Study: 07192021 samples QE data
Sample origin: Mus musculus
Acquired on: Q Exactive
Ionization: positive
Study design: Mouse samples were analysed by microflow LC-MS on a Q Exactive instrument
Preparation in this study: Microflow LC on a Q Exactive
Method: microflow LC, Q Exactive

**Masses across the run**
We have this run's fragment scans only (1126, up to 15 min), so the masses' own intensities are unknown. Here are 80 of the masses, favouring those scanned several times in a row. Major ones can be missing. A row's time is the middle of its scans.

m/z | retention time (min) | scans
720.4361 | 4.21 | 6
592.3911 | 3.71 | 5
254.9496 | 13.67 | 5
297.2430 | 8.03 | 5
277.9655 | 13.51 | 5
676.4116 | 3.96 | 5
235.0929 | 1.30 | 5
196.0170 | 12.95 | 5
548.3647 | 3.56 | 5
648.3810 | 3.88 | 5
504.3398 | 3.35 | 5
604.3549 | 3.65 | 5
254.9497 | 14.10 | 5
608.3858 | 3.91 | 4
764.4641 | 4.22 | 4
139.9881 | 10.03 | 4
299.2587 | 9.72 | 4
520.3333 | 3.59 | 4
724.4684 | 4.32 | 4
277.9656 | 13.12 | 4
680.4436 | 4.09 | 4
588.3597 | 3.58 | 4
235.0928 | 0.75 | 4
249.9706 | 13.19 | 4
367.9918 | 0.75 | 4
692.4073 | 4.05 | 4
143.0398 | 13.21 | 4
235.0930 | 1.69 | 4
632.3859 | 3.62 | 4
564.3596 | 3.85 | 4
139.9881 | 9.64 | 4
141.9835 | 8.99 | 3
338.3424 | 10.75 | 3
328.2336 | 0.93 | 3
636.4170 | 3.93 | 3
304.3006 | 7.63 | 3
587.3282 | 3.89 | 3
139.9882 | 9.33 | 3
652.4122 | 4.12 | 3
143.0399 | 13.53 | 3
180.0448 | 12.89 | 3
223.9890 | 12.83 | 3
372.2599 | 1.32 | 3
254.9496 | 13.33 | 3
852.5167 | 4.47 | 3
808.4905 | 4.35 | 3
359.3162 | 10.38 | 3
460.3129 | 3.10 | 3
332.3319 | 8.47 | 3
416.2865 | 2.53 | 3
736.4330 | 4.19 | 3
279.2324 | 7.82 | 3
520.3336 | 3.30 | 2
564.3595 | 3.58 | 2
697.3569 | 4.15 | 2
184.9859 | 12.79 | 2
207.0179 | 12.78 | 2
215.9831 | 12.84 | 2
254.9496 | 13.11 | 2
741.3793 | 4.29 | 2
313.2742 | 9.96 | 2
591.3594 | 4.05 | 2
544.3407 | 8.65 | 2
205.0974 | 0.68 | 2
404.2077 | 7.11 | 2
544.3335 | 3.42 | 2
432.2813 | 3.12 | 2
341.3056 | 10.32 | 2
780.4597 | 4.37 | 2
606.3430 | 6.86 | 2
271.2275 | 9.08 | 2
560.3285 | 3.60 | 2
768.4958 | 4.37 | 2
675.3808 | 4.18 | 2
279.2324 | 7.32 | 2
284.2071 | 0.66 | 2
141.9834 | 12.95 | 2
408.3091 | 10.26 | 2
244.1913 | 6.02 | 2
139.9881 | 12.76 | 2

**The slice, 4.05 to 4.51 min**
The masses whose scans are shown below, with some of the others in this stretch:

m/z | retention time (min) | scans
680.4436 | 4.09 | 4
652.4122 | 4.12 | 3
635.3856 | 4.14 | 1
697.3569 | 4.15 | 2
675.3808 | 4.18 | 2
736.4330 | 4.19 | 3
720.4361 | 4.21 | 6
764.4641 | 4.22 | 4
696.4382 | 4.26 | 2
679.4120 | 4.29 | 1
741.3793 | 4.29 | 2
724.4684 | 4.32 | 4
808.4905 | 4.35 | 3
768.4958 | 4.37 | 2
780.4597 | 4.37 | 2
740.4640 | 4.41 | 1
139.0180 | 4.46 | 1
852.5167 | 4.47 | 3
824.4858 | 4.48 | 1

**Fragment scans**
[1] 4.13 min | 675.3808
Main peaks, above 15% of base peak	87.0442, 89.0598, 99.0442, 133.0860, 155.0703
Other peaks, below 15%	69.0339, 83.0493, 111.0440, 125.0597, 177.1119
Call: Ion formula probably C30H59O16+. (p = 0.72).
Peak assignments: 177.1119 C8H17O4+; 155.0703 C8H11O3+; 133.0860 C6H13O3+; 125.0597 C7H9O2+; 111.0440 C6H7O2+; 99.0442 C5H7O2+; 89.0598 C4H9O2+; 87.0442 C4H7O2+; 83.0493 C5H7O+; 69.0339 C4H5O+

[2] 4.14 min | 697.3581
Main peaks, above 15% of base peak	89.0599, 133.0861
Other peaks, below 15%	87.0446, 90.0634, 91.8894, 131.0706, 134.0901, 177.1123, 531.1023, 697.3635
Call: No confident match or formula.

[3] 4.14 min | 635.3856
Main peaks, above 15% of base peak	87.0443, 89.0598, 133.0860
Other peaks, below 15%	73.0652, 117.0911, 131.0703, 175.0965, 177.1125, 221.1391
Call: Likely HO-PEG14-OH, OCCOCCOCCOCCOCCOCCOCCOCCOCCOCCOCCOCCOCCOCCO (C28H58O15, [M+H]+). (p = 0.83). Likely class: Organooxygen compounds.
Possible structures for C28H58O15 [M+H]+ (probability): HO-PEG14-OH, OCCOCCOCCOCCOCCOCCOCCOCCOCCOCCOCCOCCOCCOCCO, p=0.83; something else, p=0.17
Peak assignments: 177.1125 C8H17O4+; 133.0860 C6H13O3+; 89.0598 C4H9O2+; 87.0443 C4H7O2+

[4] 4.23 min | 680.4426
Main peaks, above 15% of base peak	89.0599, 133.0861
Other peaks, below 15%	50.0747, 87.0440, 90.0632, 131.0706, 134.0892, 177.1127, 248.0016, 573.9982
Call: C30H66NO15+; most likely C30H62O15 as [M+NH4]+. No structure assigned. (p = 0.87). Likely class: Organooxygen compounds.
Possible structures for C30H62O15 [M+NH4]+ (probability): CCOCCOCCOCCOCCOCCOCCOCCOCCOCCOCCOCCOCCOCCOCCO, p=0.43; OCCOCCOCCOCCOCCOCCOCCCCOCCOCCOCCOCCOCCOCCOCCO, p=0.17; something else, p=0.40
Peak assignments: 177.1127 C8H17O4+; 133.0861 C6H13O3+; 89.0599 C4H9O2+; 87.0440 C4H7O2+

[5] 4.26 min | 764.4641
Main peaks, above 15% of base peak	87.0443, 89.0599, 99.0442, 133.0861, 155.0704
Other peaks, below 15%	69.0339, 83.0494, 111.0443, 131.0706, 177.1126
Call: Unassigned.

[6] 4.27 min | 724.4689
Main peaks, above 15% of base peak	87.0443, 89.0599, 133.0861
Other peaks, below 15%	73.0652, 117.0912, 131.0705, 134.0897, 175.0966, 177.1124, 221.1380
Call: Ion formula probably C32H70NO16+. (p = 0.59).
Possible structures for C32H66O16 [M+NH4]+ (probability): OCCOCCOCCOCCOCCOCCOCCOCCCCOCCOCCOCCOCCOCCOCCOCCO (in silico), p=0.11; CCOCCOCCOCCOCCOCCOCCOCCOCCOCCOCCOCCOCCOCCOCCOCCO, p=0.04; something else, p=0.85
Peak assignments: 177.1124 C8H17O4+; 133.0861 C6H13O3+; 89.0599 C4H9O2+; 87.0443 C4H7O2+

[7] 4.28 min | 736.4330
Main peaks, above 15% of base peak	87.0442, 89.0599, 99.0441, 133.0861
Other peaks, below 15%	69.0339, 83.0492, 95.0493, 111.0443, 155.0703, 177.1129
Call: C32H66NO17+; most likely C32H62O17 as [M+NH4]+. No structure assigned. (p = 0.88).
Possible structures for C32H62O17 [M+NH4]+ (probability): OCCOCCOCCOCCOCCOCCOCCOC1COC2C(OCCOCCOCCOCCOCCOCCO)COC12 (in silico), p=0.12; something else, p=0.88
Peak assignments: 177.1129 C8H17O4+; 155.0703 C8H11O3+; 133.0861 C6H13O3+; 111.0443 C6H7O2+; 99.0441 C5H7O2+; 95.0493 C6H7O+; 89.0599 C4H9O2+; 87.0442 C4H7O2+; 83.0492 C5H7O+; 69.0339 C4H5O+

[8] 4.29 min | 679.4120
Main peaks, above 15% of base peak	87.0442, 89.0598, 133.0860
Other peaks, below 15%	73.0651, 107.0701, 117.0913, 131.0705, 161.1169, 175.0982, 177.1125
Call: Likely HO-PEG15-OH, OCCOCCOCCOCCOCCOCCOCCOCCOCCOCCOCCOCCOCCOCCOCCO (C30H62O16, [M+H]+). (p = 0.86). Likely class: Organooxygen compounds.
Possible structures for C30H62O16 [M+H]+ (probability): HO-PEG15-OH, OCCOCCOCCOCCOCCOCCOCCOCCOCCOCCOCCOCCOCCOCCOCCO, p=0.86; something else, p=0.14
Peak assignments: 177.1125 C8H17O4+; 133.0860 C6H13O3+; 131.0705 C6H11O3+; 89.0598 C4H9O2+; 87.0442 C4H7O2+

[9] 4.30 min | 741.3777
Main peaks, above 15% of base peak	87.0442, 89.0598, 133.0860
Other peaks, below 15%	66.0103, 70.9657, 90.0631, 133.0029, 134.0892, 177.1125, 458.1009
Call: Unknown.

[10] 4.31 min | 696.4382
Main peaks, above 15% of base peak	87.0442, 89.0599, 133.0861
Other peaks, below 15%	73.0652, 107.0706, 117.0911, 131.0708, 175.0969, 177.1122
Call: Comes out with scan 8, and together they fit one molecule, C30H62O16, as [M+H]+ there and [M+NH4]+ here. Likely HO-PEG15-OH, OCCOCCOCCOCCOCCOCCOCCOCCOCCOCCOCCOCCOCCOCCOCCO (C30H62O16, [M+NH4]+). (p = 0.89). Likely class: Organooxygen compounds.
Possible structures for C30H62O16 [M+NH4]+ (probability): HO-PEG15-OH, OCCOCCOCCOCCOCCOCCOCCOCCOCCOCCOCCOCCOCCOCCOCCO, p=0.89; something else, p=0.11
Peak assignments: 177.1122 C8H17O4+; 133.0861 C6H13O3+; 131.0708 C6H11O3+; 89.0599 C4H9O2+; 87.0442 C4H7O2+

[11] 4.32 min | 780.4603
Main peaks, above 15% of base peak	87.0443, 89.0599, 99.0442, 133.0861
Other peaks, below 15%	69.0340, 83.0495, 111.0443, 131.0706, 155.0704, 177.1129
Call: No annotation.

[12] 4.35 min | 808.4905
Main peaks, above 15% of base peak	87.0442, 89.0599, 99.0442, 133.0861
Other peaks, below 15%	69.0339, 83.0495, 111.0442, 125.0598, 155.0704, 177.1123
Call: No annotation.

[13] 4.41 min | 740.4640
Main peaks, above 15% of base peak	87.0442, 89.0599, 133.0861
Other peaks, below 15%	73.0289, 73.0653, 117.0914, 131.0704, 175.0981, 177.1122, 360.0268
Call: Likely HO-PEG16-OH, OCCOCCOCCOCCOCCOCCOCCOCCOCCOCCOCCOCCOCCOCCOCCOCCO (C32H66O17, [M+NH4]+). (p = 0.84). Likely class: Organooxygen compounds.
Possible structures for C32H66O17 [M+NH4]+ (probability): HO-PEG16-OH, OCCOCCOCCOCCOCCOCCOCCOCCOCCOCCOCCOCCOCCOCCOCCOCCO, p=0.84; something else, p=0.16
Peak assignments: 177.1122 C8H17O4+; 133.0861 C6H13O3+; 131.0704 C6H11O3+; 89.0599 C4H9O2+; 87.0442 C4H7O2+

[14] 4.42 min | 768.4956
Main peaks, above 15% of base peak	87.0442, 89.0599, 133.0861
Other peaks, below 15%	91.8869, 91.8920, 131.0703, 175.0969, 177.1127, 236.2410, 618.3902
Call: C34H74NO17+; most likely C34H70O17 as [M+NH4]+. No structure assigned. (p = 0.82). Likely class: Organooxygen compounds.
Possible structures for C34H70O17 [M+NH4]+ (probability): CCOCCOCCOCCOCCOCCOCCOCCOCCOCCOCCOCCOCCOCCOCCOCCOCCO (in silico), p=0.14; something else, p=0.86
Peak assignments: 177.1127 C8H17O4+; 133.0861 C6H13O3+; 131.0703 C6H11O3+; 89.0599 C4H9O2+; 87.0442 C4H7O2+

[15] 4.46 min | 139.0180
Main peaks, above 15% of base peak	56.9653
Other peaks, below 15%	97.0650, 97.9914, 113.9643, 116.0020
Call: Likely calcium adduct ion: CaC4H7N2O+. A better scan would help confirm this. (p = 0.90)

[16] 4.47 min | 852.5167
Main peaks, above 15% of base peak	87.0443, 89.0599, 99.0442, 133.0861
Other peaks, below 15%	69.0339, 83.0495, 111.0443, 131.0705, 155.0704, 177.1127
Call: Unassigned.

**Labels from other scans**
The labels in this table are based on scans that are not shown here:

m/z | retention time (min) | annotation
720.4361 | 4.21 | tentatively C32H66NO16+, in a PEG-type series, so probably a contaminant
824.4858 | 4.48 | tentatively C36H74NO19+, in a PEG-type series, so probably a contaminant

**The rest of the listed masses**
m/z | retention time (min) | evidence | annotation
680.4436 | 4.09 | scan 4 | probably C30H62O15 [M+NH4]+, in a PEG-type series, so probably a contaminant
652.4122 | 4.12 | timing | probably [M+NH4]+ of the molecule that gives 635.3856 (likely HO-PEG14-OH), usually a lab contaminant
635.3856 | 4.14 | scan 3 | likely HO-PEG14-OH, C28H58O15 [M+H]+, usually a lab contaminant
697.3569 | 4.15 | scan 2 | not assigned
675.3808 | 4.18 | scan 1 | tentatively C30H59O16+, in a PEG-type series, so probably a contaminant
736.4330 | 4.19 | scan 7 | probably C32H62O17 [M+NH4]+, in a PEG-type series, so probably a contaminant
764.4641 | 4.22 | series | probably a PEG-type polymer or detergent, one of a series 44.026 Da apart in neutral mass
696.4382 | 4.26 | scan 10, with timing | probably [M+NH4]+ of the molecule that gives 679.4120 (likely HO-PEG15-OH), usually a lab contaminant
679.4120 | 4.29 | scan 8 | likely HO-PEG15-OH, C30H62O16 [M+H]+, usually a lab contaminant
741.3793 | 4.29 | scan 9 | not assigned
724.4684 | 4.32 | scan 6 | tentatively C32H70NO16+, in a PEG-type series, so probably a contaminant
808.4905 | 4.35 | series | probably a PEG-type polymer or detergent, one of a series 44.026 Da apart in neutral mass
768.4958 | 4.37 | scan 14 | probably C34H70O17 [M+NH4]+, in a PEG-type series, so probably a contaminant
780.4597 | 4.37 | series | probably a PEG-type polymer or detergent, one of a series 44.026 Da apart in neutral mass
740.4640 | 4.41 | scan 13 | likely HO-PEG16-OH, C32H66O17 [M+NH4]+, usually a lab contaminant
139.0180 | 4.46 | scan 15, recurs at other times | probably a calcium adduct ion (perhaps background, or a peak's tail)
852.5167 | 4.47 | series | probably a PEG-type polymer or detergent, one of a series 44.026 Da apart in neutral mass

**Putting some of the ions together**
- At 4.14 min, 2 masses probably come from one molecule, likely HO-PEG14-OH (C28H58O15), usually a lab contaminant: 635.3856 [M+H]+ and 652.4122 [M+NH4]+.
- At 4.29 min, 2 masses probably come from one molecule, likely HO-PEG15-OH (C30H62O16), usually a lab contaminant: 679.4120 [M+H]+ and 696.4382 [M+NH4]+.